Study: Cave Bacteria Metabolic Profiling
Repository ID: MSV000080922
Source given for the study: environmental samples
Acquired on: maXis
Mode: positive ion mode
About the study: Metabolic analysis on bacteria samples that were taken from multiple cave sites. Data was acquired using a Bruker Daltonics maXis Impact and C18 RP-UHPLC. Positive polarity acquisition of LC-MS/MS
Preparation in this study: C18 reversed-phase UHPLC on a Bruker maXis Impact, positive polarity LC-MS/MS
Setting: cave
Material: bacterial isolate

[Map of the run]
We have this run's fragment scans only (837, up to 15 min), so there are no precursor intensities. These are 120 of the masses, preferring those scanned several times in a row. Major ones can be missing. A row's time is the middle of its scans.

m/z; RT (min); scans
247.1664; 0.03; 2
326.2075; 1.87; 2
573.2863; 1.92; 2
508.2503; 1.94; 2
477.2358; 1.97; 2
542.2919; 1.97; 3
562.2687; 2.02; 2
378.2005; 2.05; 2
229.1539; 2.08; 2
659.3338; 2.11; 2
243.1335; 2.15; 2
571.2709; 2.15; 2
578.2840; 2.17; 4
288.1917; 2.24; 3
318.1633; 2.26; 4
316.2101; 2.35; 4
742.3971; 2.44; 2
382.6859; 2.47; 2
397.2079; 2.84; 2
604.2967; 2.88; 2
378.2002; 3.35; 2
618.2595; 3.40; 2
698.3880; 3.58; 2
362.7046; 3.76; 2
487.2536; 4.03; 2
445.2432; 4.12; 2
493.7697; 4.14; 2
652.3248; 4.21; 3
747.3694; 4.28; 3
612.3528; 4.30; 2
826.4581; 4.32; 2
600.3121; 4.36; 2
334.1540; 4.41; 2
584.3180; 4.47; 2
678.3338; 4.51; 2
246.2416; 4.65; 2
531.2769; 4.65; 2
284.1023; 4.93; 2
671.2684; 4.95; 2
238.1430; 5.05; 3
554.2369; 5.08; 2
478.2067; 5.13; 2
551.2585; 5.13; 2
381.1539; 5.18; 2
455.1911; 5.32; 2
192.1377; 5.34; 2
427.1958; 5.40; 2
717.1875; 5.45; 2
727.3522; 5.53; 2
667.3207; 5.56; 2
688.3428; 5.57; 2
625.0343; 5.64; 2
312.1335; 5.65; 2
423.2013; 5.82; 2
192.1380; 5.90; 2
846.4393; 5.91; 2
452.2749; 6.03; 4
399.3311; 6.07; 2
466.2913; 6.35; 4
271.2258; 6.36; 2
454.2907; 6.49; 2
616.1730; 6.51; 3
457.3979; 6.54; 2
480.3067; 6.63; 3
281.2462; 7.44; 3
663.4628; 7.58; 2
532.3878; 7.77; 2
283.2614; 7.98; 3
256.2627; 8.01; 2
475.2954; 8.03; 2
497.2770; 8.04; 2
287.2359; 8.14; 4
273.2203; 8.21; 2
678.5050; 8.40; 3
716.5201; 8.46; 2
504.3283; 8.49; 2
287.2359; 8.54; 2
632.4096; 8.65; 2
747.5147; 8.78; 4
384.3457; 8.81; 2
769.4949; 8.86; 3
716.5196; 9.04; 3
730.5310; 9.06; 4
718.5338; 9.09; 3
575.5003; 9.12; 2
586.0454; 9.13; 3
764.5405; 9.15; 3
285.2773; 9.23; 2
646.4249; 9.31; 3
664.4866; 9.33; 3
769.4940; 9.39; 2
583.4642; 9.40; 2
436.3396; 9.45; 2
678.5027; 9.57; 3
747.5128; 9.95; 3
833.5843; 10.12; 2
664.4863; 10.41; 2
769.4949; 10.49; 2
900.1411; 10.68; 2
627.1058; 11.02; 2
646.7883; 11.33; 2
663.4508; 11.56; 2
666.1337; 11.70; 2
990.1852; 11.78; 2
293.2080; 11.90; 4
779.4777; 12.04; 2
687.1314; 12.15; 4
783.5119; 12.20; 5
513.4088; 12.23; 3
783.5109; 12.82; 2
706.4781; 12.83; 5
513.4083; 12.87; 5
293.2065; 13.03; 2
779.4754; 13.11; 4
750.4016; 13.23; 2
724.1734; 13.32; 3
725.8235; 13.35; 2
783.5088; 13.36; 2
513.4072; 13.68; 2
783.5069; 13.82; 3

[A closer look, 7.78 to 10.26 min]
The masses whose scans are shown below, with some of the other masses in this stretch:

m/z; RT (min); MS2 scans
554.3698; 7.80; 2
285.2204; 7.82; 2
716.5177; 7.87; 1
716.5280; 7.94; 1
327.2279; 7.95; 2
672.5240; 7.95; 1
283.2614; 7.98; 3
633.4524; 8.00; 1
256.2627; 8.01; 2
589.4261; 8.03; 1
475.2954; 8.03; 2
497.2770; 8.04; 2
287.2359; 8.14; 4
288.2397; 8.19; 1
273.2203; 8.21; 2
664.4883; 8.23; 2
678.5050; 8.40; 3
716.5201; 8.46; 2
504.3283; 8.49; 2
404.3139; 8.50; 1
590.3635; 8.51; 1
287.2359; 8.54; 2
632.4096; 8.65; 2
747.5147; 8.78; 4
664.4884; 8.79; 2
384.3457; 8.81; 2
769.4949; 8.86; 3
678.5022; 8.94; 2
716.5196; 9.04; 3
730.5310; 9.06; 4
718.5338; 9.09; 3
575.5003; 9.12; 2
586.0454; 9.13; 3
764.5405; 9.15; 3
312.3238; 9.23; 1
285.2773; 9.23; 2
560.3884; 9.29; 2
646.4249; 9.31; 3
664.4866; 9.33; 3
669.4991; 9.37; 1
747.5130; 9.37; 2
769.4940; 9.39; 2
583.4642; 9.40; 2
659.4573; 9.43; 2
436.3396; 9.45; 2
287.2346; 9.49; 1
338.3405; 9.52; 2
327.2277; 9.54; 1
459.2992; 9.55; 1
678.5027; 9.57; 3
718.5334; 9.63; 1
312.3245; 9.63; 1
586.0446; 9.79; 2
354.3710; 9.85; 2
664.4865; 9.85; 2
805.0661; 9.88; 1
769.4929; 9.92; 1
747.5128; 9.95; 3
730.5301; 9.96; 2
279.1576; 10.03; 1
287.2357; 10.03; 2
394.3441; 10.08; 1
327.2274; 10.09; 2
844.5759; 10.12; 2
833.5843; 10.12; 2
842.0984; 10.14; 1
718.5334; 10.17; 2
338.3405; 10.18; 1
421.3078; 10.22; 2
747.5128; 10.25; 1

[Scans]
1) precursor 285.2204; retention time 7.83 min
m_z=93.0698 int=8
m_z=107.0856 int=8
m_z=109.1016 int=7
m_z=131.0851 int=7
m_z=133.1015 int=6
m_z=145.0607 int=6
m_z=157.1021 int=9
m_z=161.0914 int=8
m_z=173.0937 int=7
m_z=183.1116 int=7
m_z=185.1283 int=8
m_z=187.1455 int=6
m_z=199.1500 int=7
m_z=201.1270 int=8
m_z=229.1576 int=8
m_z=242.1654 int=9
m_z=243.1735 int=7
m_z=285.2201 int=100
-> Tentative composition C20H29O+. Confidence 0.87.
Peaks: 93.0698: C7H9+ (C13H20O lost); 107.0856: C8H11+ (C12H18O lost); 109.1016: C8H13+ (C12H16O lost); 131.0851: C10H11+ (C10H18O lost); 133.1015: C10H13+ (C10H16O lost); 157.1021: C12H13+ (C8H16O lost); 199.1500: C15H19+ (C5H10O lost); 201.1270: C14H17O+ (C6H12 lost); 229.1576: C16H21O+ (C4H8 lost); 243.1735: C17H23O+ (C3H6 lost); 285.2201: precursor

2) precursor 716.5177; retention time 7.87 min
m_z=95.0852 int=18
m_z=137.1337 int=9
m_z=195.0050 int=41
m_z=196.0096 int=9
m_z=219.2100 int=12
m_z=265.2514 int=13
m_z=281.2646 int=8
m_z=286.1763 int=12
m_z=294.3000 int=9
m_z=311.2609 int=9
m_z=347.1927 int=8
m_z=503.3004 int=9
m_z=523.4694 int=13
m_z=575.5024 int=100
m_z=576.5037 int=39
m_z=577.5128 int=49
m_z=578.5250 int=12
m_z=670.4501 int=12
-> Probably PE 34:2, C39H74NO8P, as [M+H]+. Confidence 0.77.
Peaks: 95.0852: C7H11+; 137.1337: C10H17+; 195.0050: C5H8O6P+; 219.2100: C16H27+; 265.2514: C18H33O+; 286.1763: C11H29NO5P+; 575.5024: C37H67O4+ (C2H8NO4P lost)

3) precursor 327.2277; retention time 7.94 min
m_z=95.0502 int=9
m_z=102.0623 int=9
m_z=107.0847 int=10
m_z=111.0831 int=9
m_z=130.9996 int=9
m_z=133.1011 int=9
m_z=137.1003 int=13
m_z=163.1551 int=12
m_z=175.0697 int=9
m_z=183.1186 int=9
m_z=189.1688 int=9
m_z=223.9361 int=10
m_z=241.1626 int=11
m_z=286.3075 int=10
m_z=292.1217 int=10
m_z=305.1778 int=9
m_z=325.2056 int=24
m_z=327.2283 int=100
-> Ion formula C20H32NaO2+; adduct and structure open. This ion alone may not settle the call.

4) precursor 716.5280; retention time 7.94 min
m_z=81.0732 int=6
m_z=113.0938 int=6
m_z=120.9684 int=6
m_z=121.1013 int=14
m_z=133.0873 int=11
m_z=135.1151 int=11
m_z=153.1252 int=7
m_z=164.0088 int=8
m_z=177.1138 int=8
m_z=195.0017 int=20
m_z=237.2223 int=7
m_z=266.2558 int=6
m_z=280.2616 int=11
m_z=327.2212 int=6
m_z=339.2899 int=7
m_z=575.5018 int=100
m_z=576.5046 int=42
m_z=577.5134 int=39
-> Likely formula C39H74NO8P ([M+H]+, ion C39H75NO8P+). Confidence 0.82.
Peaks: 120.9684: C2H2O4P+; 121.1013: C9H13+; 135.1151: C10H15+; 237.2223: C16H29O+; 280.2616: C18H34NO+; 339.2899: C21H39O3+; 575.5018: C37H67O4+ (C2H8NO4P lost)

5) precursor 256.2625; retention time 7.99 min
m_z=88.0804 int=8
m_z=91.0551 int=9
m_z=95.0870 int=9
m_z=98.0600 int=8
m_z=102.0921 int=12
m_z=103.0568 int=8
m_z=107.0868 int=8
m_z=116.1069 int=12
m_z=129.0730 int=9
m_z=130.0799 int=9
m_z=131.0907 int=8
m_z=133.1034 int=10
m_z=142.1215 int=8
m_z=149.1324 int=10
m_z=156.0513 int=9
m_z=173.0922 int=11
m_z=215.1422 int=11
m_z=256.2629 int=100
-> Tentative composition C16H34NO+. A better scan would help confirm this.

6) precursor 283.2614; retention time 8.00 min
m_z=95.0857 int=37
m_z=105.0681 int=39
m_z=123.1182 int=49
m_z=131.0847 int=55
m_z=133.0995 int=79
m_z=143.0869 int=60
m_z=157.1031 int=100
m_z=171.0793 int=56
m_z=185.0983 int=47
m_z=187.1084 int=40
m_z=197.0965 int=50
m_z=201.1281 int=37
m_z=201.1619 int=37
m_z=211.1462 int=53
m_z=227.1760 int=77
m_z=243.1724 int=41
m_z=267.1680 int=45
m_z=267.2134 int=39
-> Tentative composition C18H35O2+. A better scan would help confirm this. Much of the strong signal is not assigned to this ion.

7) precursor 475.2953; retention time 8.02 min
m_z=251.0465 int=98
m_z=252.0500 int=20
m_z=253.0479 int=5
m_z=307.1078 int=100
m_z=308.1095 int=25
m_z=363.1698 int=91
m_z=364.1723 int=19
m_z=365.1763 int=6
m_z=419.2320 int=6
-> Likely formula C28H43O4P ([M+H]+, ion C28H44O4P+). Confidence 0.89. Class: Organic phosphoric acids and derivatives.
Peaks: 307.1078: C16H20O4P+ (C12H24 lost); 363.1698: C20H28O4P+ (C8H16 lost); 419.2320: C24H36O4P+ (C4H8 lost)

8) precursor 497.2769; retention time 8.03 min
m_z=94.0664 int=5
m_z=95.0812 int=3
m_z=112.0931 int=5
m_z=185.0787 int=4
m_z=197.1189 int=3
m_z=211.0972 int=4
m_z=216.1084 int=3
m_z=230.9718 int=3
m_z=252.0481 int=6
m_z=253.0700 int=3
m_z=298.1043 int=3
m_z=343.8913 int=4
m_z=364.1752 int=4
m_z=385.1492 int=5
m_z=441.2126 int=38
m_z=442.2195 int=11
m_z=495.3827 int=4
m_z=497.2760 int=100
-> Appears at about the same time as scan 7, and together they fit one molecule, C28H43O4P, as [M+H]+ there and [M+Na]+ here. [M+Na]+ of C28H43O4P; best candidate, uncertain: bis(2,4-ditert-butylphenyl) hydrogen phosphate, CC(C)(C)c1ccc(OP(=O)(O)Oc2ccc(C(C)(C)C)cc2C(C)(C)C)c(C(C)(C)C)c1. Confidence 0.54. Class: Organic phosphoric acids and derivatives. This ion alone may not settle the call.
Peaks: 441.2126: C24H35NaO4P+ (C4H8 lost)

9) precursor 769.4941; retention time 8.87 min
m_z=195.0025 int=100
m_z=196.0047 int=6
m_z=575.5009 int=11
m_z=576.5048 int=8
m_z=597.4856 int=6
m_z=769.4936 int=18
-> Tentative composition C40H75NaO10P+.
Peaks: 195.0025: C3H9NaO6P+; 769.4936: precursor

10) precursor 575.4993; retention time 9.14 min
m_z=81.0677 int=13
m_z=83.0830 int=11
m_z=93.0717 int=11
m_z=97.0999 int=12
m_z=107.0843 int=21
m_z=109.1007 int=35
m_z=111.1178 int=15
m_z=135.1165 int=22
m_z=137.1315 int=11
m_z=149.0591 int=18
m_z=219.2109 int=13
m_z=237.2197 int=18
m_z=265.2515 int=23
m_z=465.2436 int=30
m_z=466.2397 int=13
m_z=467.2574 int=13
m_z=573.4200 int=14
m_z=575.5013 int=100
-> Fragments with one fitting formula: 111.1178 C8H15+, 97.0999 C7H13+, 93.0717 C7H9+.

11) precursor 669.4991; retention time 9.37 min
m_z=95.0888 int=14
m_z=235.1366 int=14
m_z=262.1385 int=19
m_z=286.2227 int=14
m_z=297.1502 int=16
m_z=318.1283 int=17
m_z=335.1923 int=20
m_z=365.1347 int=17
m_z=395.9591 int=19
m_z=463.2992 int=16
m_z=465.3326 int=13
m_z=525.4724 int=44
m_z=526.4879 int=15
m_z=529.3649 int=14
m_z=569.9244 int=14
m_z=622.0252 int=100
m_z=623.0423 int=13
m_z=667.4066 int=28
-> Not annotated.

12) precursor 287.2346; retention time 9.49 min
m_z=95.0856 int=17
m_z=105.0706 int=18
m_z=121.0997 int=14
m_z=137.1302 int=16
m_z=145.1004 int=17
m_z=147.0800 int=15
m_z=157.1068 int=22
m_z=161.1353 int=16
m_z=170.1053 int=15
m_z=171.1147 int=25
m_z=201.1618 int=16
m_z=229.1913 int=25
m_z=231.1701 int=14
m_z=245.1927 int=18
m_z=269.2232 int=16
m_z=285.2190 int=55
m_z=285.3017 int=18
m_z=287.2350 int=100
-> Ion formula C20H31O+; adduct and structure open. A better scan would help confirm this.

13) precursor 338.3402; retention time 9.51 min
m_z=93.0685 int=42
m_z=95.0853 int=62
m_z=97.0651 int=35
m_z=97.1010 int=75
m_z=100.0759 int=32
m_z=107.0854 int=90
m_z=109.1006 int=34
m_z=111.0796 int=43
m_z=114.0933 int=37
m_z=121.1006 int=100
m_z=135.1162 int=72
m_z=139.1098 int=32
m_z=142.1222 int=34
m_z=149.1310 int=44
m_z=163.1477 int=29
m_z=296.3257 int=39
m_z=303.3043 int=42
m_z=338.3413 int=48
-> Likely formula C22H43NO ([M+H]+, ion C22H44NO+). Confidence 0.92. Class: Fatty Acyls.
Peaks: 93.0685: C7H9+; 95.0853: C7H11+; 97.0651: C6H9O+; 97.1010: C7H13+; 100.0759: C5H10NO+; 107.0854: C8H11+; 109.1006: C8H13+; 111.0796: C7H11O+; 114.0933: C6H12NO+; 121.1006: C9H13+; 135.1162: C10H15+; 142.1222: C8H16NO+ (C14H28 lost); 149.1310: C11H17+; 163.1477: C12H19+; 303.3043: C22H39+ (H2O + NH3 lost); 338.3413: precursor

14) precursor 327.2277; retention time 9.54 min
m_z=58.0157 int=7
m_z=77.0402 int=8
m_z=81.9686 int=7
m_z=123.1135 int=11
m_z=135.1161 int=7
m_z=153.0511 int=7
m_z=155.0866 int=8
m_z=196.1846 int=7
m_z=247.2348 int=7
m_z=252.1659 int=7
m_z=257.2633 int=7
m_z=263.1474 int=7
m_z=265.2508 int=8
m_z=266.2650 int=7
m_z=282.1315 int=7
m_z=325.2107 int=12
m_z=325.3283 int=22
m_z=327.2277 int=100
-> Ion formula C20H32NaO2+; adduct and structure open. This ion alone may not settle the call.

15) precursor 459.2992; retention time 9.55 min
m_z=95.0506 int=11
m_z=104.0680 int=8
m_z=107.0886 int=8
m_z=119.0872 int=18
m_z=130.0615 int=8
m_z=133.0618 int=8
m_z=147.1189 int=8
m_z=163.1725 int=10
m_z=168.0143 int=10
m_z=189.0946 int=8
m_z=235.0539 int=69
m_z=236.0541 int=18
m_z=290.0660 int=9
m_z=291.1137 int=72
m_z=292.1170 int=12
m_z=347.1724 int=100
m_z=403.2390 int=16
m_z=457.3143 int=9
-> [M+Na]+ of C28H40N2O2; best candidate, uncertain: Bialamicol, C=CCc1cc(-c2cc(CC=C)c(O)c(CN(CC)CC)c2)cc(CN(CC)CC)c1O. Confidence 0.61. Class: Benzene and substituted derivatives.
Peaks: 95.0506: C6H7O+; 119.0872: C9H11+; 130.0615: C7H9NNa+; 133.0618: C7H10NaO+; 291.1137: C16H16N2NaO2+ (C12H24 lost); 347.1724: C20H24N2NaO2+ (C8H16 lost); 403.2390: C24H32N2NaO2+ (C4H8 lost)
Possible structures for C28H40N2O2 [M+Na]+ (probability): Bialamicol, C=CCc1cc(-c2cc(CC=C)c(O)c(CN(CC)CC)c2)cc(CN(CC)CC)c1O (61%); none of these (39%)

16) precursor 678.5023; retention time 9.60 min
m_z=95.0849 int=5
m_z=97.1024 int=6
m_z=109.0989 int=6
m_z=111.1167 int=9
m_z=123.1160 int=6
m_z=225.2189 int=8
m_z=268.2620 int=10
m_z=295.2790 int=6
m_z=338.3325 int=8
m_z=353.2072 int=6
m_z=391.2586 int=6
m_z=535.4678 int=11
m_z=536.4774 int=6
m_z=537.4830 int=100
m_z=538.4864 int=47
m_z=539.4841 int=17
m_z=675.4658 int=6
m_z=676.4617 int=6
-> Likely formula C36H72NO8P ([M+H]+, ion C36H73NO8P+). Confidence 0.81. Class: Glycerophospholipids.
Peaks: 95.0849: C7H11+; 97.1024: C7H13+; 111.1167: C8H15+; 123.1160: C9H15+; 225.2189: C15H29O+; 268.2620: C17H34NO+; 391.2586: C20H40O5P+; 536.4774: C30H67NO4P+ (C6H6O4 lost)

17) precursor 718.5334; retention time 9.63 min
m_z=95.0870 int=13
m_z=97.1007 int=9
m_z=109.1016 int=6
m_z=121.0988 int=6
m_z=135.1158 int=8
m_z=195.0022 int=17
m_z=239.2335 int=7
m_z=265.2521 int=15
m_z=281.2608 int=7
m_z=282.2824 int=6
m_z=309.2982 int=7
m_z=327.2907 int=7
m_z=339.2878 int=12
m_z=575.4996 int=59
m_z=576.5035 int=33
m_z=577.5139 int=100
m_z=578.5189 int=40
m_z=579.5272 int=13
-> Ion formula C39H77NO8P+; adduct and structure open. Confidence 0.92. Class: Glycerophospholipids. A better scan would help confirm this.
Peaks: 95.0870: C7H11+; 97.1007: C7H13+; 109.1016: C8H13+; 135.1158: C10H15+; 265.2521: C18H33O+; 282.2824: C18H36NO+; 327.2907: C20H39O3+; 339.2878: C21H39O3+

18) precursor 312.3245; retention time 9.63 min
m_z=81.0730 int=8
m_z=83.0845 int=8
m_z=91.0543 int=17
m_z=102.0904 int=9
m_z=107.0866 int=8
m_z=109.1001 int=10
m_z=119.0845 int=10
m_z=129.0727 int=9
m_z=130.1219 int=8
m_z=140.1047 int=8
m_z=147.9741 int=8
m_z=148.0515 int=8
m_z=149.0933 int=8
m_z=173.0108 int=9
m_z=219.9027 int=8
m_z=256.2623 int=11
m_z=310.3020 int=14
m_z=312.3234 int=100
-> Tentative composition C20H42NO+. A better scan would help confirm this.

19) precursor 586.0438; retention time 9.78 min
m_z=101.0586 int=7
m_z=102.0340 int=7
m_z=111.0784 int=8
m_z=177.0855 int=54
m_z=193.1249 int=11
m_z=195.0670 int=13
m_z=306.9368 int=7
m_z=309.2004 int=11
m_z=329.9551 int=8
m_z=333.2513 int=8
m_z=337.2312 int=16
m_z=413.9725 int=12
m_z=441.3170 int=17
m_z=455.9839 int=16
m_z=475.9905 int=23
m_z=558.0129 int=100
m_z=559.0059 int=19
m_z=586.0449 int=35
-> Tentative formulas, best first: C15H23N3NaO16P2+, score 0.08. Neutral losses: C2H4 to 558.0129.

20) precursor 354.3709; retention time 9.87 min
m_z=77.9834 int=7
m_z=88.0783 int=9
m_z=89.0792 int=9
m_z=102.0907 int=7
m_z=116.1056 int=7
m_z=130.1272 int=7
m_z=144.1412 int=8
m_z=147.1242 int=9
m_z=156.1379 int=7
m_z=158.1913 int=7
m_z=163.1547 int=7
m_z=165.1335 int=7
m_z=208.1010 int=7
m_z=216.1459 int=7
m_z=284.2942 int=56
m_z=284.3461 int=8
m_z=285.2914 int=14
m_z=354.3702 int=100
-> Ion formula C23H48NO+; adduct and structure open. A better scan would help confirm this.

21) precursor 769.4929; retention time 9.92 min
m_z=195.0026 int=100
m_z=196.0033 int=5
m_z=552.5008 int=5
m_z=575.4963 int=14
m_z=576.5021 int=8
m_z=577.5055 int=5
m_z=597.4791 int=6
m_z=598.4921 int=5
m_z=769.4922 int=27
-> Tentative composition C40H75NaO10P+.
Peaks: 195.0026: C3H9NaO6P+; 769.4922: precursor

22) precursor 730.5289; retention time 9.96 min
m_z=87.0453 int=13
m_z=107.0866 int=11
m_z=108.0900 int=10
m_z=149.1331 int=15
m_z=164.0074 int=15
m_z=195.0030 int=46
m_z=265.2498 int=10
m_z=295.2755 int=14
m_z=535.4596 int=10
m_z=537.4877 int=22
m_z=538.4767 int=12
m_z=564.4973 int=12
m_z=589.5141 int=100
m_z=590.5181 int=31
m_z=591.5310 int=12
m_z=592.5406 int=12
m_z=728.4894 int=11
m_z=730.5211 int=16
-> Tentative composition C40H77NO8P+.
Peaks: 87.0453: C4H7O2+; 107.0866: C8H11+; 149.1331: C11H17+; 265.2498: C18H33O+; 537.4877: C34H65O4+ (C6H12NO4P lost)

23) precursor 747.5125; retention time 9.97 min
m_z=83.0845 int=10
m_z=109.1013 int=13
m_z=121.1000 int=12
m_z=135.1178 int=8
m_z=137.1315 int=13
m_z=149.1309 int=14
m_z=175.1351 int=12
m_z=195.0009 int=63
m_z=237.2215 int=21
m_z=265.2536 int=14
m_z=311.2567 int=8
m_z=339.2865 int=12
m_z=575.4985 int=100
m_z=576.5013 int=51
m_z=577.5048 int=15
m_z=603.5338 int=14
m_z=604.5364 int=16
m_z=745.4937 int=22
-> Tentative composition C40H76O10P+. Confidence 0.65.
Peaks: 83.0845: C6H11+; 109.1013: C8H13+; 121.1000: C9H13+; 135.1178: C10H15+; 137.1315: C10H17+; 149.1309: C11H17+; 175.1351: C9H19O3+; 237.2215: C16H29O+; 265.2536: C18H33O+; 311.2567: C19H35O3+; 339.2865: C21H39O3+

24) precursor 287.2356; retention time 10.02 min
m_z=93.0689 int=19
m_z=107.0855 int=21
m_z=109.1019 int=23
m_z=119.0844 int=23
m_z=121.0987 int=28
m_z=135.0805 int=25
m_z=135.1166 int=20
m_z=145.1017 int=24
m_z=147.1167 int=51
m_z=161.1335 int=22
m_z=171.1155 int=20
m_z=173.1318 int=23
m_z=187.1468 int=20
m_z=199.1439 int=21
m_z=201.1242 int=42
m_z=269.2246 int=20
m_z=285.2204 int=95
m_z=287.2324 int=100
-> Neutral losses: H2O to 269.2246. Fragments with one fitting formula: 109.1019 C8H13+.

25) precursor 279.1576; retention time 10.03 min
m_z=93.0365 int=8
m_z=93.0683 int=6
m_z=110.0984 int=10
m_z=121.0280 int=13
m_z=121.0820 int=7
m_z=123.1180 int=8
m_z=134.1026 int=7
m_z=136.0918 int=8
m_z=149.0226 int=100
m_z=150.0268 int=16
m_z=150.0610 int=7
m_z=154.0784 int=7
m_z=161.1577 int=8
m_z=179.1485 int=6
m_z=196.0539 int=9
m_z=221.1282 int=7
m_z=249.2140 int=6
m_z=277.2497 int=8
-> Likely formula C16H22O4 ([M+H]+, ion C16H23O4+). Confidence 0.86.
Peaks: 93.0683: C7H9+ (C9H14O4 lost); 121.0280: C7H5O2+ (C9H18O2 lost); 123.1180: C9H15+ (C7H8O4 lost); 149.0226: C8H5O3+ (C8H18O lost)
Possible structures for C16H22O4 [M+H]+ (probability): Dibutyl phthalate, CCCCOC(=O)c1ccccc1C(=O)OCCCC (25%); Octyl hydrogen phthalate, CCCCCCCCOC(=O)c1ccccc1C(=O)O (9%); Diisobutyl phthalate, CC(C)COC(=O)c1ccccc1C(=O)OCC(C)C (4%); none of these (62%)

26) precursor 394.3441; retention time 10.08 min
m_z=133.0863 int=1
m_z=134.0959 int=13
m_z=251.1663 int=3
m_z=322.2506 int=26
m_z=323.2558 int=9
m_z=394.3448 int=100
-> [M+H]+ of C28H43N; best candidate, uncertain: DODPA, CC(C)(C)CC(C)(C)c1ccc(Nc2ccc(C(C)(C)CC(C)(C)C)cc2)cc1. A better scan would help confirm this. Confidence 0.59.
Peaks: 134.0959: C9H12N+; 322.2506: C23H32N+ (C5H12 lost); 394.3448: precursor
Possible structures for C28H43N [M+H]+ (probability): DODPA, CC(C)(C)CC(C)(C)c1ccc(Nc2ccc(C(C)(C)CC(C)(C)C)cc2)cc1 (59%); CCC(C)CC(C)(C)c1ccc(Nc2ccc(C(C)(C)CC(C)(C)C)cc2)cc1 (6%); none of these (35%)

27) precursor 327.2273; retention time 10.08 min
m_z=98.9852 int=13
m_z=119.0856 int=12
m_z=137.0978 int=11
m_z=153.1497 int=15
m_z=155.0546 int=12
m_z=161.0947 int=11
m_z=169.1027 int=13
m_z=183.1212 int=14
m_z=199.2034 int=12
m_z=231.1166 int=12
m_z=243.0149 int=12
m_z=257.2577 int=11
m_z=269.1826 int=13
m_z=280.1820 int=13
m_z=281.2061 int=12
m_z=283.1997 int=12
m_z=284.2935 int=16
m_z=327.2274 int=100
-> Tentative composition C20H32NaO2+. This ion alone may not settle the call.

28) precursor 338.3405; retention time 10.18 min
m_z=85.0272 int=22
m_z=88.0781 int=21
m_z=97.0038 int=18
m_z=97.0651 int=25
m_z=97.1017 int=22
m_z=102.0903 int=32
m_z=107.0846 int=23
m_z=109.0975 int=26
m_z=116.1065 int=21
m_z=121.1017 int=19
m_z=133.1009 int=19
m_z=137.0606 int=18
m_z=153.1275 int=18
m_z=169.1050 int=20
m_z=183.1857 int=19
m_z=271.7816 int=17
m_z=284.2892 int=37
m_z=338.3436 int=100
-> Tentative composition C22H44NO+. The call may need more than this one scan. Much of the strong signal is not assigned to this ion.

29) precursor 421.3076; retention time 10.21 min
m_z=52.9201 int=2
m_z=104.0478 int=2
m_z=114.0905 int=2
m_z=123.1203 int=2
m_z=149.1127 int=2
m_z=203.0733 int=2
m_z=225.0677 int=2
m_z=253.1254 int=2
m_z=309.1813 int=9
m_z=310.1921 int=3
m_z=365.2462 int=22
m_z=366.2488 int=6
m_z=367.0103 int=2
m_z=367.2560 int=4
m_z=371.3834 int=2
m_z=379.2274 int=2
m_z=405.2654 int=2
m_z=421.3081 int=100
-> Tentative formulas, best first: C24H41N2O4+, score 0.10. Neutral losses: C4H8 to 365.2462.

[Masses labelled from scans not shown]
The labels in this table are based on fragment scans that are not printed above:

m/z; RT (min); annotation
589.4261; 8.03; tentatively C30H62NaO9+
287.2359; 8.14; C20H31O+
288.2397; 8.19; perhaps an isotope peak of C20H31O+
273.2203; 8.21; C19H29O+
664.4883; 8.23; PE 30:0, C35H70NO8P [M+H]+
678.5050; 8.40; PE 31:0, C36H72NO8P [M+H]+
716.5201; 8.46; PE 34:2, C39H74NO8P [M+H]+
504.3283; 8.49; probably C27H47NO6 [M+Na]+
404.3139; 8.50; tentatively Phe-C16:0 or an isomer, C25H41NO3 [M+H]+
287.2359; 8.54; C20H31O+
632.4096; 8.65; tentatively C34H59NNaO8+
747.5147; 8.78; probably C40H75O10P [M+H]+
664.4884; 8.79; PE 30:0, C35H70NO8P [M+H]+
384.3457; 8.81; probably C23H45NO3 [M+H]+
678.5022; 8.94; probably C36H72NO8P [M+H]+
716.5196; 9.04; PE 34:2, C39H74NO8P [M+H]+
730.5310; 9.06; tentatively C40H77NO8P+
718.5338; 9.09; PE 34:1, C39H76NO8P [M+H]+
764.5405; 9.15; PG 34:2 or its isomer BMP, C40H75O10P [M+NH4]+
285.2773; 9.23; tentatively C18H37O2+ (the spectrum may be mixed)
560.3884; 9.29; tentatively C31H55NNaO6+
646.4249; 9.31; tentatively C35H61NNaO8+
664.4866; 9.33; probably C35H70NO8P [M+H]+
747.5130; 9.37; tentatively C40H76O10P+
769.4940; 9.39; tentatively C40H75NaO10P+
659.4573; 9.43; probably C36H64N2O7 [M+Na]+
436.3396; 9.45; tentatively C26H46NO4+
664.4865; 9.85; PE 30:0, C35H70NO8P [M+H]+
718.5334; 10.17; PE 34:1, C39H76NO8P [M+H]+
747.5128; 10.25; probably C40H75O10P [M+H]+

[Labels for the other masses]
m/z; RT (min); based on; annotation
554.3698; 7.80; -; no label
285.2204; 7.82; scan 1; tentatively C20H29O+
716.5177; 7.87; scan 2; likely PE 34:2, C39H74NO8P [M+H]+
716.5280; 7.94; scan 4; probably C39H74NO8P [M+H]+
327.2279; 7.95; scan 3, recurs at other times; probably C20H32NaO2+ (perhaps background, or a peak's tail)
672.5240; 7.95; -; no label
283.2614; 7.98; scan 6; tentatively C18H35O2+ (the spectrum may be mixed)
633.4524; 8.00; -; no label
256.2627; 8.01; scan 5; tentatively C16H34NO+
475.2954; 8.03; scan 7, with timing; probably [M+H]+ of the molecule that gives 497.2770 (C28H43O4P), usually a lab contaminant
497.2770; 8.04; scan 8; tentatively bis(2,4-ditert-butylphenyl) hydrogen phosphate, C28H43O4P [M+Na]+, usually a lab contaminant
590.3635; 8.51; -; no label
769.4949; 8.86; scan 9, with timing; probably [M+Na]+ of the molecule that gives 747.5147 (C40H75O10P)
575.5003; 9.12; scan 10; no label
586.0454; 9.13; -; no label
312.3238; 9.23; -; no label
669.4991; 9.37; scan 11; no label
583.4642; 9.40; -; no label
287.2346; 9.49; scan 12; probably C20H31O+
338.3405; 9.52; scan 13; probably C22H43NO [M+H]+
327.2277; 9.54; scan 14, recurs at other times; probably C20H32NaO2+ (perhaps background, or a peak's tail)
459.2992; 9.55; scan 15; tentatively Bialamicol, C28H40N2O2 [M+Na]+
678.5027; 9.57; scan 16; probably C36H72NO8P [M+H]+
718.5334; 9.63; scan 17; probably C39H77NO8P+
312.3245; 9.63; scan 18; tentatively C20H42NO+
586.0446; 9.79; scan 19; no label
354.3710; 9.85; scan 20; probably C23H48NO+
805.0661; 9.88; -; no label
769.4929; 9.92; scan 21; tentatively C40H75NaO10P+
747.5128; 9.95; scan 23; tentatively C40H76O10P+
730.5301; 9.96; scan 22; tentatively C40H77NO8P+
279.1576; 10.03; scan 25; probably C16H22O4 [M+H]+
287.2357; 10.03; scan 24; no label
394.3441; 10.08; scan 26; tentatively DODPA, C28H43N [M+H]+, usually a lab contaminant
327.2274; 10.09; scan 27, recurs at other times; tentatively C20H32NaO2+ (perhaps background, or a peak's tail)
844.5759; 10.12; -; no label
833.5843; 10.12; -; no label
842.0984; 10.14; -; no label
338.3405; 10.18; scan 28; tentatively C22H44NO+ (the spectrum may be mixed)
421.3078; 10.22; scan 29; no label

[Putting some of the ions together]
- At 8.04 min, 2 masses probably come from one molecule, tentatively bis(2,4-ditert-butylphenyl) hydrogen phosphate (C28H43O4P), usually a lab contaminant: 497.2770 [M+Na]+ and 475.2954 [M+H]+.
- At 8.78 min, 2 masses probably come from one molecule, C40H75O10P: 747.5147 [M+H]+ and 769.4949 [M+Na]+.